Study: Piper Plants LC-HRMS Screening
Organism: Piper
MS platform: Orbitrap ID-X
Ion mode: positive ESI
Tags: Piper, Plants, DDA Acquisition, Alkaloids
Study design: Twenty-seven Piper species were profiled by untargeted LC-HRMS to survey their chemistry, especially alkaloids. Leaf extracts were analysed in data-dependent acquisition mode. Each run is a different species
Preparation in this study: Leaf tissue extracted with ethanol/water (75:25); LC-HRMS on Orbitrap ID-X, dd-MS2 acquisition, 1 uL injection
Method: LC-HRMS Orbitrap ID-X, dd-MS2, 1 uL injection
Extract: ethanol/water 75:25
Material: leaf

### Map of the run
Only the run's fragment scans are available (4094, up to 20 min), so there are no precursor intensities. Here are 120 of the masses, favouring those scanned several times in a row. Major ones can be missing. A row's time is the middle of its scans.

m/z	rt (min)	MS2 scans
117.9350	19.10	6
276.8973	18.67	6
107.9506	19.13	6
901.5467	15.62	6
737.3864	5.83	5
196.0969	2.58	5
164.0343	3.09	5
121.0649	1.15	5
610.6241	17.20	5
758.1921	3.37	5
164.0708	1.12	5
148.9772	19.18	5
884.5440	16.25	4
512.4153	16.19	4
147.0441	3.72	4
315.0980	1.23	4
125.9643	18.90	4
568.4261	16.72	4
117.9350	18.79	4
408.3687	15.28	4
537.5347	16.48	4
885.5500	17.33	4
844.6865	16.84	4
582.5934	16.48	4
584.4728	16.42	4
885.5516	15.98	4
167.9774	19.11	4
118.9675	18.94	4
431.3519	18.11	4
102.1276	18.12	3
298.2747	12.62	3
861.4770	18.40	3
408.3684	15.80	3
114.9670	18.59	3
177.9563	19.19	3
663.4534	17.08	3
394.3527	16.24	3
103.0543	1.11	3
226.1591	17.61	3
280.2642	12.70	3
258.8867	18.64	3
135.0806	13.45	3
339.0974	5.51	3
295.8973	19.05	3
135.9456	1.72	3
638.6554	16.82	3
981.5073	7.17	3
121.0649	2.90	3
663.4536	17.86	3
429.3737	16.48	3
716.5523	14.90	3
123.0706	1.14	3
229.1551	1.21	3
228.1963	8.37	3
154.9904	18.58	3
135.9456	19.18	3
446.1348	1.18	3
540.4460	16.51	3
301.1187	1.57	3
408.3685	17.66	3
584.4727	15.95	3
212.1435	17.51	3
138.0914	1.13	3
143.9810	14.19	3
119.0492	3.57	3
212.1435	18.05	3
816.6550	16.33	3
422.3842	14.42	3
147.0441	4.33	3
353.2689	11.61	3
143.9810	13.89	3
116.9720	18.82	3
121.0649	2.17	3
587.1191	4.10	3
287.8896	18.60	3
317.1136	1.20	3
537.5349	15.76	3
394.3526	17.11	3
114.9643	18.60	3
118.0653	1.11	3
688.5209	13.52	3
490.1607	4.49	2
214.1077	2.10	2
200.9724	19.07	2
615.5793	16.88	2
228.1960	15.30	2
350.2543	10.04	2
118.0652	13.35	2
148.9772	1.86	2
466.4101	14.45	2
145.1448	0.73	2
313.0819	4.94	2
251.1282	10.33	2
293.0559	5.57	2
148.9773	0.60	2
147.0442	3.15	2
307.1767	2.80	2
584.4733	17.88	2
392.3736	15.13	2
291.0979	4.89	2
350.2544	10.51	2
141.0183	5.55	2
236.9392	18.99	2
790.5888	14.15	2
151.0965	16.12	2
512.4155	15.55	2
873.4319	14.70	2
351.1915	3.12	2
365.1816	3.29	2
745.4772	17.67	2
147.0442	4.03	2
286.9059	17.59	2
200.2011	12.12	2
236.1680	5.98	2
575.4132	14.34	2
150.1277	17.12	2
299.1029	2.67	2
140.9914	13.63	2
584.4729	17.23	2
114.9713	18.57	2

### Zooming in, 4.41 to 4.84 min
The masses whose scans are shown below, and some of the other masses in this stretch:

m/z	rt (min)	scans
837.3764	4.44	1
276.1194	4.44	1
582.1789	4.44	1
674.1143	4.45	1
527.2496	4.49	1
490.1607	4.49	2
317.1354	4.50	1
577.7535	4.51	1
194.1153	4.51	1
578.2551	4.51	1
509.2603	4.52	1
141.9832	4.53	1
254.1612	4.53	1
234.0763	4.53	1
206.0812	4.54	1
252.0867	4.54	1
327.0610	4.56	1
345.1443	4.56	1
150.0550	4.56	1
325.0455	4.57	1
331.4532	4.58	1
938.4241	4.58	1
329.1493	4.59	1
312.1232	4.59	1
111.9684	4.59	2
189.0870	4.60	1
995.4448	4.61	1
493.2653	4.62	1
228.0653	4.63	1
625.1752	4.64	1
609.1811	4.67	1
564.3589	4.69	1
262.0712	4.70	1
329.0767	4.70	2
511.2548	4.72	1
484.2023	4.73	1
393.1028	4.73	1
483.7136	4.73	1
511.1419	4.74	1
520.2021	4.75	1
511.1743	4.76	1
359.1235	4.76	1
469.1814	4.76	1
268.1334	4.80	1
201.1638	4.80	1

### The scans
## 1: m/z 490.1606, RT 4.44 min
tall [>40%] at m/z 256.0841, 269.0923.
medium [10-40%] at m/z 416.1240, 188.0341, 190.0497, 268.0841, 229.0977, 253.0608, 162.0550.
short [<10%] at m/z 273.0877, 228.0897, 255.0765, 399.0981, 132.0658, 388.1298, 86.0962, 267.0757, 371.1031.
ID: Tentative formulas, best first: C26H24N3O7+, score 0.23. Small ions: 132.0658 C5H10NO3+, 86.0962 C5H12N+.

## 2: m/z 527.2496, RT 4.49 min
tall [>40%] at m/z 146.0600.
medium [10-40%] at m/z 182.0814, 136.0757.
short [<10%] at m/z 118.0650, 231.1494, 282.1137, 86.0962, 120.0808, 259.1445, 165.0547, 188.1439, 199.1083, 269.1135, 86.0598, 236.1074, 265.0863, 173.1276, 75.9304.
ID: Small ions: 136.0757 C8H10NO+, 120.0808 C8H10N+, 118.0650 C8H8N+, 86.0962 C5H12N+.

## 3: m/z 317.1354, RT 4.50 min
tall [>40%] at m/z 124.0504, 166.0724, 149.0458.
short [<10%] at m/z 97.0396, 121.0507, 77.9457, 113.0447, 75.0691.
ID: Tentative formulas, best first: C14H17N6O3+, score 0.45. Small ions: 166.0724 C6H8N5O+, 149.0458 C6H5N4O+, 124.0504 C5H6N3O+, 97.0396 C4H5N2O+.

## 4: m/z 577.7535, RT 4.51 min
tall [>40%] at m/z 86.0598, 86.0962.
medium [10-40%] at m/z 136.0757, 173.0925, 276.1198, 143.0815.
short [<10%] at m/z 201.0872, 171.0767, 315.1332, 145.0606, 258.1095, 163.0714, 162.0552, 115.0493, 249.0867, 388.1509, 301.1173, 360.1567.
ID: Small ions: 171.0767 C7H11N2O3+, 145.0606 C5H9N2O3+, 143.0815 C6H11N2O2+, 136.0757 C8H10NO+, 86.0962 C5H12N+, 86.0598 C4H8NO+. Commonly read as 136.0757 (tyrosine immonium), 86.0962 (leucine or isoleucine immonium), though other structures fit.

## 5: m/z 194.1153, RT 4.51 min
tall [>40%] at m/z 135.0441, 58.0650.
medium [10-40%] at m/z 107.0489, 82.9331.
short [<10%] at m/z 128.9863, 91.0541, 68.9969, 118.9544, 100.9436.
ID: Ion C11H16NO2+, likely [M+H]+ of C11H15NO2; structure open. Estimated probability 0.86.
Candidates for C11H15NO2 [M+H]+, with the chance of each:
- Butyl 4-aminobenzoate, CCCCOC(=O)c1ccc(N)cc1 0.28
- pentyl pyridine-4-carboxylate, CCCCCOC(=O)c1ccncc1 0.05
- something else 0.67
Assigned peaks:
- 135.0441: C8H7O2+ loss of C3H9N
- 107.0489: C7H7O+ loss of C4H9NO
- 91.0541: C7H7+
- 68.9969: C3HO2+
- 58.0650: C3H8N+

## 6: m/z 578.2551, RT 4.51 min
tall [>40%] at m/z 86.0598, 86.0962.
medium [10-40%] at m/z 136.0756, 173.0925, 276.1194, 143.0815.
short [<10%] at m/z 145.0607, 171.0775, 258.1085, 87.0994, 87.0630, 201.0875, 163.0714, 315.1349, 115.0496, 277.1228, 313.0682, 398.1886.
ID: Small ions: 145.0607 C5H9N2O3+, 143.0815 C6H11N2O2+, 136.0756 C8H10NO+, 86.0962 C5H12N+, 86.0598 C4H8NO+. Commonly read as 136.0756 (tyrosine immonium), 86.0962 (leucine or isoleucine immonium), though other structures fit.

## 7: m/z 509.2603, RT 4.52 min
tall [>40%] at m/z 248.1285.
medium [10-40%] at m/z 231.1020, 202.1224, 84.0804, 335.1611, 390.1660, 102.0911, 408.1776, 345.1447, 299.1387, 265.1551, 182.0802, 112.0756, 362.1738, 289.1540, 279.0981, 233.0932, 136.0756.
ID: Ion formula probably C24H37N4O8+. A better scan would help confirm this. Estimated probability 0.66.
Assigned peaks:
- 390.1660: C19H24N3O6+
- 362.1738: C23H24NO3+
- 345.1447: C18H21N2O5+
- 299.1387: C17H19N2O3+
- 289.1540: C16H21N2O3+
- 279.0981: C13H15N2O5+
- 265.1551: C14H21N2O3+
- 248.1285: C14H18NO3+
- 231.1020: C14H15O3+
- 202.1224: C13H16NO+
- 182.0802: C9H12NO3+
- 136.0756: C8H10NO+
- 112.0756: C6H10NO+
- 102.0911: C5H12NO+
- 84.0804: C5H10N+

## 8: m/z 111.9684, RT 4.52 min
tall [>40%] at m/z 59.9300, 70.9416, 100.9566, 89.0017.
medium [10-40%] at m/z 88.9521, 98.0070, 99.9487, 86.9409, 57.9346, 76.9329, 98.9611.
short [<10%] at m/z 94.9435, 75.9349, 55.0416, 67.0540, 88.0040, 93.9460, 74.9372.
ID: Likely inorganic or metal-containing ion. Estimated probability 0.80.

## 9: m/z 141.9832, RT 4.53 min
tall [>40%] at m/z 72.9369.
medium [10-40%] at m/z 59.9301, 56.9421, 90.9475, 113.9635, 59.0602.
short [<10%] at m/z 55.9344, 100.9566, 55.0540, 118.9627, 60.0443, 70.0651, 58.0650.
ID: Likely inorganic or metal-containing ion. Estimated probability 0.80.

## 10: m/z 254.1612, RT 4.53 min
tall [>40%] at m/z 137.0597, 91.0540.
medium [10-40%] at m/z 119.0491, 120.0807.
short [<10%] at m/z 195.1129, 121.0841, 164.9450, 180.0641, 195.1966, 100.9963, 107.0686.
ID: Ion C11H20N5O2+, likely [M+H]+ of C11H19N5O2; structure open. A better scan would help confirm this. Estimated probability 0.84.
Candidates for C11H19N5O2 [M+H]+, with the chance of each:
- Verpacamide A, NC(N)=NCCCC1NC(=O)C2CCCN2C1=O 0.48
- something else 0.52
Assigned peaks:
- 195.1129: C10H15N2O2+ loss of CH5N3
- 137.0597: C8H9O2+
- 120.0807: C8H10N+
- 119.0491: C8H7O+
- 91.0540: C7H7+

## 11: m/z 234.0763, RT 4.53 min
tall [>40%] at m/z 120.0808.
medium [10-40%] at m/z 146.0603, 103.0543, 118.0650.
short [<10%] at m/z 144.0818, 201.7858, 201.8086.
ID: Ion formula probably C12H12NO4+. Estimated probability 0.68.
Assigned peaks:
- 146.0603: C9H8NO+ loss of C3H4O3
- 120.0808: C8H10N+
- 118.0650: C8H8N+
- 103.0543: C8H7+

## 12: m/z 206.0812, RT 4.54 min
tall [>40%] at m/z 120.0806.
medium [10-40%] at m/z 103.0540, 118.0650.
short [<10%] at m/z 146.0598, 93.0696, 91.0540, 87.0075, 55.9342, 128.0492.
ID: The ion is C11H12NO3+. Estimated probability 1.00.
Candidates for C11H11NO3 [M+H]+, with the chance of each:
- 3-(2,3-dihydroindol-1-yl)-3-oxopropanoic acid, O=C(O)CC(=O)N1CCc2ccccc21 0.12
- O=C(O)CC(=O)NC=Cc1ccccc1 (in silico) 0.03
- something else 0.85
Assigned peaks:
- 146.0598: C9H8NO+ loss of C2H4O2
- 120.0806: C8H10N+ loss of C3H2O3
- 118.0650: C8H8N+ loss of C3H4O3
- 103.0540: C8H7+
- 93.0696: C7H9+
- 91.0540: C7H7+

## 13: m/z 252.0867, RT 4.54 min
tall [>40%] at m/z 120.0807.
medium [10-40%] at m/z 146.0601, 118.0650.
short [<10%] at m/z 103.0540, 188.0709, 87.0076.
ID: Tentatively n-carboxyacetyl-d-phenylalanine, O=C(O)CC(=O)NC(Cc1ccccc1)C(=O)O (C12H13NO5, [M+H]+). Estimated probability 0.51.
Candidates for C12H13NO5 [M+H]+, with the chance of each:
- n-carboxyacetyl-d-phenylalanine, O=C(O)CC(=O)NC(Cc1ccccc1)C(=O)O 0.51
- something else 0.49
Assigned peaks:
- 146.0601: C9H8NO+
- 120.0807: C8H10N+
- 118.0650: C8H8N+
- 103.0540: C8H7+

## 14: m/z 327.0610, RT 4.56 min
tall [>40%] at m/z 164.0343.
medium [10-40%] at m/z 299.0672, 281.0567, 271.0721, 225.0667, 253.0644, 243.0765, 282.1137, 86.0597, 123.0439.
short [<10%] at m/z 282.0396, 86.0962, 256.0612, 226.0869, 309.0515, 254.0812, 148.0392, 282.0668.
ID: The ion is C16H11N2O6+.

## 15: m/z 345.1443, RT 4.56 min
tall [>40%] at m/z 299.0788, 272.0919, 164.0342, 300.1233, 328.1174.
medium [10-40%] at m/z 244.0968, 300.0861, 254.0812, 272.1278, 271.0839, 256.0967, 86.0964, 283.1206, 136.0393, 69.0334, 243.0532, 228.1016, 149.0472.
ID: Formula only (level 4): ion C18H21N2O5+; adduct uncertain.
Assigned peaks:
- 328.1174: C18H18NO5+ loss of NH3
- 300.1233: C17H18NO4+ loss of CH3NO
- 300.0861: C16H14NO5+ loss of C2H7N
- 299.0788: C16H13NO5+•
- 283.1206: C17H17NO3+•
- 272.1278: C16H18NO3+ loss of C2H3NO2
- 272.0919: C15H14NO4+ loss of C3H7NO
- 271.0839: C15H13NO4+•
- 256.0967: C15H14NO3+ loss of C3H7NO2
- 254.0812: C15H12NO3+ loss of C3H9NO2
- 244.0968: C14H14NO3+
- 243.0532: C13H9NO4+•
- 228.1016: C14H14NO2+
- 164.0342: C8H6NO3+
- 149.0472: C8H7NO2+•
- 136.0393: C7H6NO2+
- 86.0964: C5H12N+
- 69.0334: C4H5O+

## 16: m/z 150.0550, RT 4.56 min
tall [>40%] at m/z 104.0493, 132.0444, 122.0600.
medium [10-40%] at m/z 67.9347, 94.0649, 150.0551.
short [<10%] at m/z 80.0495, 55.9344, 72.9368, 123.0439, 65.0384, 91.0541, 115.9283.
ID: Ion C8H8NO2+, likely [M+H]+ of C8H7NO2; structure open. Estimated probability 0.96.
Candidates for C8H7NO2 [M+H]+, with the chance of each:
- 5,6-Dihydroxyindole, Oc1cc2cc[nH]c2cc1O 0.16
- 3H-indole-2,3-diol, OC1=Nc2ccccc2C1O 0.04
- something else 0.80
Assigned peaks:
- 150.0551: precursor
- 132.0444: C8H6NO+ loss of H2O
- 123.0439: C7H7O2+ loss of HCN
- 122.0600: C7H8NO+ loss of CO
- 104.0493: C7H6N+ loss of CH2O2
- 94.0649: C6H8N+ loss of C2O2
- 91.0541: C7H7+ loss of CHNO2
- 80.0495: C5H6N+ loss of C3H2O2
- 65.0384: C5H5+ loss of C3H3NO2

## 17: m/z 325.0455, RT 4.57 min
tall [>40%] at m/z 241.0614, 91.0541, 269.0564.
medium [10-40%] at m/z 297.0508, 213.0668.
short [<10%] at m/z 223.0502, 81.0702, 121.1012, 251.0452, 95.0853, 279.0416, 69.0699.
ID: Ion C16H9N2O6+, likely [M+H]+ of C16H8N2O6; structure open. Estimated probability 0.73.
Assigned peaks:
- 297.0508: C15H9N2O5+ loss of CO
- 269.0564: C14H9N2O4+ loss of C2O2
- 241.0614: C13H9N2O3+ loss of C3O3
- 223.0502: C13H7N2O2+

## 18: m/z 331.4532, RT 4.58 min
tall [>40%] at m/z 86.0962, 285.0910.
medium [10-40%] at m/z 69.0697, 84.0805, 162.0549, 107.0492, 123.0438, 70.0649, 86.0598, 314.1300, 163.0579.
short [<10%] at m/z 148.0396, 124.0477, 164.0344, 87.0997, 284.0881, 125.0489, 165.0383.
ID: Small ions: 123.0438 C7H7O2+, 107.0492 C7H7O+, 86.0962 C5H12N+, 86.0598 C4H8NO+, 84.0805 C5H10N+, 70.0649 C4H8N+, 69.0697 C5H9+. Commonly read as 86.0962 (leucine or isoleucine immonium), 84.0805 (lysine or pipecolate immonium), though other structures fit.

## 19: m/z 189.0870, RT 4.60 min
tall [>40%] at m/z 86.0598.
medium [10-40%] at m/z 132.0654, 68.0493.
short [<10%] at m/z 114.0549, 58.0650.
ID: Tentatively glycyl-hydroxyproline, NCC(=O)N1CC(O)CC1C(=O)O or a related isomer (C7H12N2O4, [M+H]+). Estimated probability 0.65.
Assigned peaks:
- 132.0654: C5H10NO3+ loss of C2H3NO
- 86.0598: C4H8NO+
- 68.0493: C4H6N+

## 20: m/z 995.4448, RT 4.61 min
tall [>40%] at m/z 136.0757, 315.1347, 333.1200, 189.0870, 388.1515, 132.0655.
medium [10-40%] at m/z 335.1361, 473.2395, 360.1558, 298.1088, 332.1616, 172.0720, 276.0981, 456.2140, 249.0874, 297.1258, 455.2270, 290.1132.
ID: Small ions: 136.0757 C8H10NO+, 132.0655 C5H10NO3+. Commonly read as 136.0757 (tyrosine immonium), though other structures fit.

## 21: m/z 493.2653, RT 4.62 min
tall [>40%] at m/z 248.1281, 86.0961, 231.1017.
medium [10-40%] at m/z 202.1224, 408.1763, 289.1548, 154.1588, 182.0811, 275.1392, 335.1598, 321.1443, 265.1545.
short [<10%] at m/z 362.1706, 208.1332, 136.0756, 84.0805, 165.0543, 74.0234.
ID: Ion formula probably C24H37N4O7+. This spectrum alone may not be enough to confirm it. Estimated probability 0.78.
Assigned peaks:
- 408.1763: C19H26N3O7+ loss of C5H11N
- 362.1706: C18H24N3O5+
- 335.1598: C17H23N2O5+
- 321.1443: C16H21N2O5+
- 289.1548: C16H21N2O3+
- 275.1392: C15H19N2O3+
- 265.1545: C14H21N2O3+
- 248.1281: C14H18NO3+
- 231.1017: C14H15O3+
- 208.1332: C12H18NO2+
- 202.1224: C13H16NO+
- 182.0811: C9H12NO3+
- 165.0543: C9H9O3+
- 154.1588: C10H20N+
- 136.0756: C8H10NO+
- 86.0961: C5H12N+
- 84.0805: C5H10N+
- 74.0234: C2H4NO2+

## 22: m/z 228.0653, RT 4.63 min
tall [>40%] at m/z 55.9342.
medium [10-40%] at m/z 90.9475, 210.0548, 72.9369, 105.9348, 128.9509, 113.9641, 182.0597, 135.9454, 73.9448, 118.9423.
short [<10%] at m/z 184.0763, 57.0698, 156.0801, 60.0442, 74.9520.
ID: Probably not a sample metabolite as such: iron adduct ion, FeC10H20S+. Estimated probability 0.70.

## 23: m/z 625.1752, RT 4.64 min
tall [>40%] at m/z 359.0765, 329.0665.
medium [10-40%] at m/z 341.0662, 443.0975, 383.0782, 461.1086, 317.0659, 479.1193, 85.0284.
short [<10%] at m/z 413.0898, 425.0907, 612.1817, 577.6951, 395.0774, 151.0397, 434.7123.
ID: The ion is C28H33O16+. Estimated probability 1.00. Class: Flavonoids.
Assigned peaks:
- 479.1193: C22H23O12+
- 461.1086: C22H21O11+
- 443.0975: C22H19O10+
- 425.0907: C15H21O14+
- 359.0765: C18H15O8+
- 341.0662: C18H13O7+
- 317.0659: C16H13O7+
- 151.0397: C8H7O3+
- 85.0284: C4H5O2+

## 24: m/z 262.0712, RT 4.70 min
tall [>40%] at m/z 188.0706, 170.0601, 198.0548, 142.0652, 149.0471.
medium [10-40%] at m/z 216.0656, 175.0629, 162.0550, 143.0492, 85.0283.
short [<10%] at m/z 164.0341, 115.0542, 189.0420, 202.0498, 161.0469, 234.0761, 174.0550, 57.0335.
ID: Ion C13H12NO5+, likely [M+H]+ of C13H11NO5; structure open. Estimated probability 0.85.
Assigned peaks:
- 234.0761: C12H12NO4+ loss of CO
- 216.0656: C12H10NO3+ loss of CH2O2
- 202.0498: C11H8NO3+ loss of C2H4O2
- 198.0548: C12H8NO2+ loss of CH2O2 + H2O
- 188.0706: C11H10NO2+ loss of C2H2O3
- 175.0629: C10H9NO2+•
- 170.0601: C11H8NO+ loss of C2H4O4
- 164.0341: C8H6NO3+ loss of C5H6O2
- 162.0550: C9H8NO2+
- 149.0471: C8H7NO2+•
- 143.0492: C10H7O+
- 142.0652: C10H8N+
- 115.0542: C9H7+
- 85.0283: C4H5O2+

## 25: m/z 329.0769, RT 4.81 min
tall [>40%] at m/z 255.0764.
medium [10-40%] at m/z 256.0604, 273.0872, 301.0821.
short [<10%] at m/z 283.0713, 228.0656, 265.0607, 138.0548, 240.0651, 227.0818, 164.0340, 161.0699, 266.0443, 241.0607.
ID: Ion C16H13N2O6+, likely [M+H]+ of C16H12N2O6; structure open. Estimated probability 0.79.
Candidates for C16H12N2O6 [M+H]+, with the chance of each:
- O=CNc1ccc(O)c2c1C(=O)c1c(O)ccc(NC=O)c1C2O (in silico) 0.13
- something else 0.87
Assigned peaks:
- 301.0821: C15H13N2O5+ loss of CO
- 283.0713: C15H11N2O4+ loss of CH2O2
- 273.0872: C14H13N2O4+ loss of C2O2
- 265.0607: C15H9N2O3+ loss of CH2O2 + H2O
- 256.0604: C14H10NO4+ loss of C2H3NO2
- 255.0764: C14H11N2O3+ loss of C2H2O3
- 228.0656: C13H10NO3+
- 138.0548: C7H8NO2+

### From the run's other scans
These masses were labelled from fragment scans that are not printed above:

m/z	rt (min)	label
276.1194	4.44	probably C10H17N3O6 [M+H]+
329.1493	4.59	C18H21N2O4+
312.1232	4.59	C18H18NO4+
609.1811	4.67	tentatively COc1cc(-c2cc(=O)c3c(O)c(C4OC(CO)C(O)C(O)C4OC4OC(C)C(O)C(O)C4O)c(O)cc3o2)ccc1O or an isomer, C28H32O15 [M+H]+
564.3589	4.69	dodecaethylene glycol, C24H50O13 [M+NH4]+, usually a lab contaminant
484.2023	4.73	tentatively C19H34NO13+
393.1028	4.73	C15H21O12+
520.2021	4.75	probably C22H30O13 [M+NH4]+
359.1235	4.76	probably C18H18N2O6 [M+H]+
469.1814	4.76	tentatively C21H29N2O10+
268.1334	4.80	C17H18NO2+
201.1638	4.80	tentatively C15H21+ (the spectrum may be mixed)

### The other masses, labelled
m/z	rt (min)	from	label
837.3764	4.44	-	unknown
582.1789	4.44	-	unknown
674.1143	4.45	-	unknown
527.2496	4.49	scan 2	unknown
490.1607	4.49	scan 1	unknown
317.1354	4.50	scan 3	unknown
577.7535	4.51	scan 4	unknown
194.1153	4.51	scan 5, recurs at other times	probably C11H15NO2 [M+H]+ (perhaps background, or a peak's tail)
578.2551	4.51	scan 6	unknown
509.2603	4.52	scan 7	tentatively C24H37N4O8+
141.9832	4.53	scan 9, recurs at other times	probably an inorganic or metal-containing ion (perhaps background, or a peak's tail)
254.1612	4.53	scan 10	probably C11H19N5O2 [M+H]+
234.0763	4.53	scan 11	tentatively C12H12NO4+
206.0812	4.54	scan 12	C11H12NO3+
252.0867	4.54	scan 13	tentatively n-carboxyacetyl-d-phenylalanine, C12H13NO5 [M+H]+
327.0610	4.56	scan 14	probably C16H11N2O6+
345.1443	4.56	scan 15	C18H21N2O5+
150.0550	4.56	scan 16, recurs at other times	probably C8H7NO2 [M+H]+ (perhaps background, or a peak's tail)
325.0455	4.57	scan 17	probably C16H8N2O6 [M+H]+
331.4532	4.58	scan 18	unknown
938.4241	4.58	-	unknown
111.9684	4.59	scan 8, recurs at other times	probably an inorganic or metal-containing ion (perhaps background, or a peak's tail)
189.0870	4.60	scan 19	tentatively glycyl-hydroxyproline or an isomer, C7H12N2O4 [M+H]+
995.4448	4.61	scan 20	unknown
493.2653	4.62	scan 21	tentatively C24H37N4O7+
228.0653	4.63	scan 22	probably an iron adduct ion
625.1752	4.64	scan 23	C28H33O16+
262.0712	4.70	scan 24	probably C13H11NO5 [M+H]+
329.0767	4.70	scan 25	probably C16H12N2O6 [M+H]+
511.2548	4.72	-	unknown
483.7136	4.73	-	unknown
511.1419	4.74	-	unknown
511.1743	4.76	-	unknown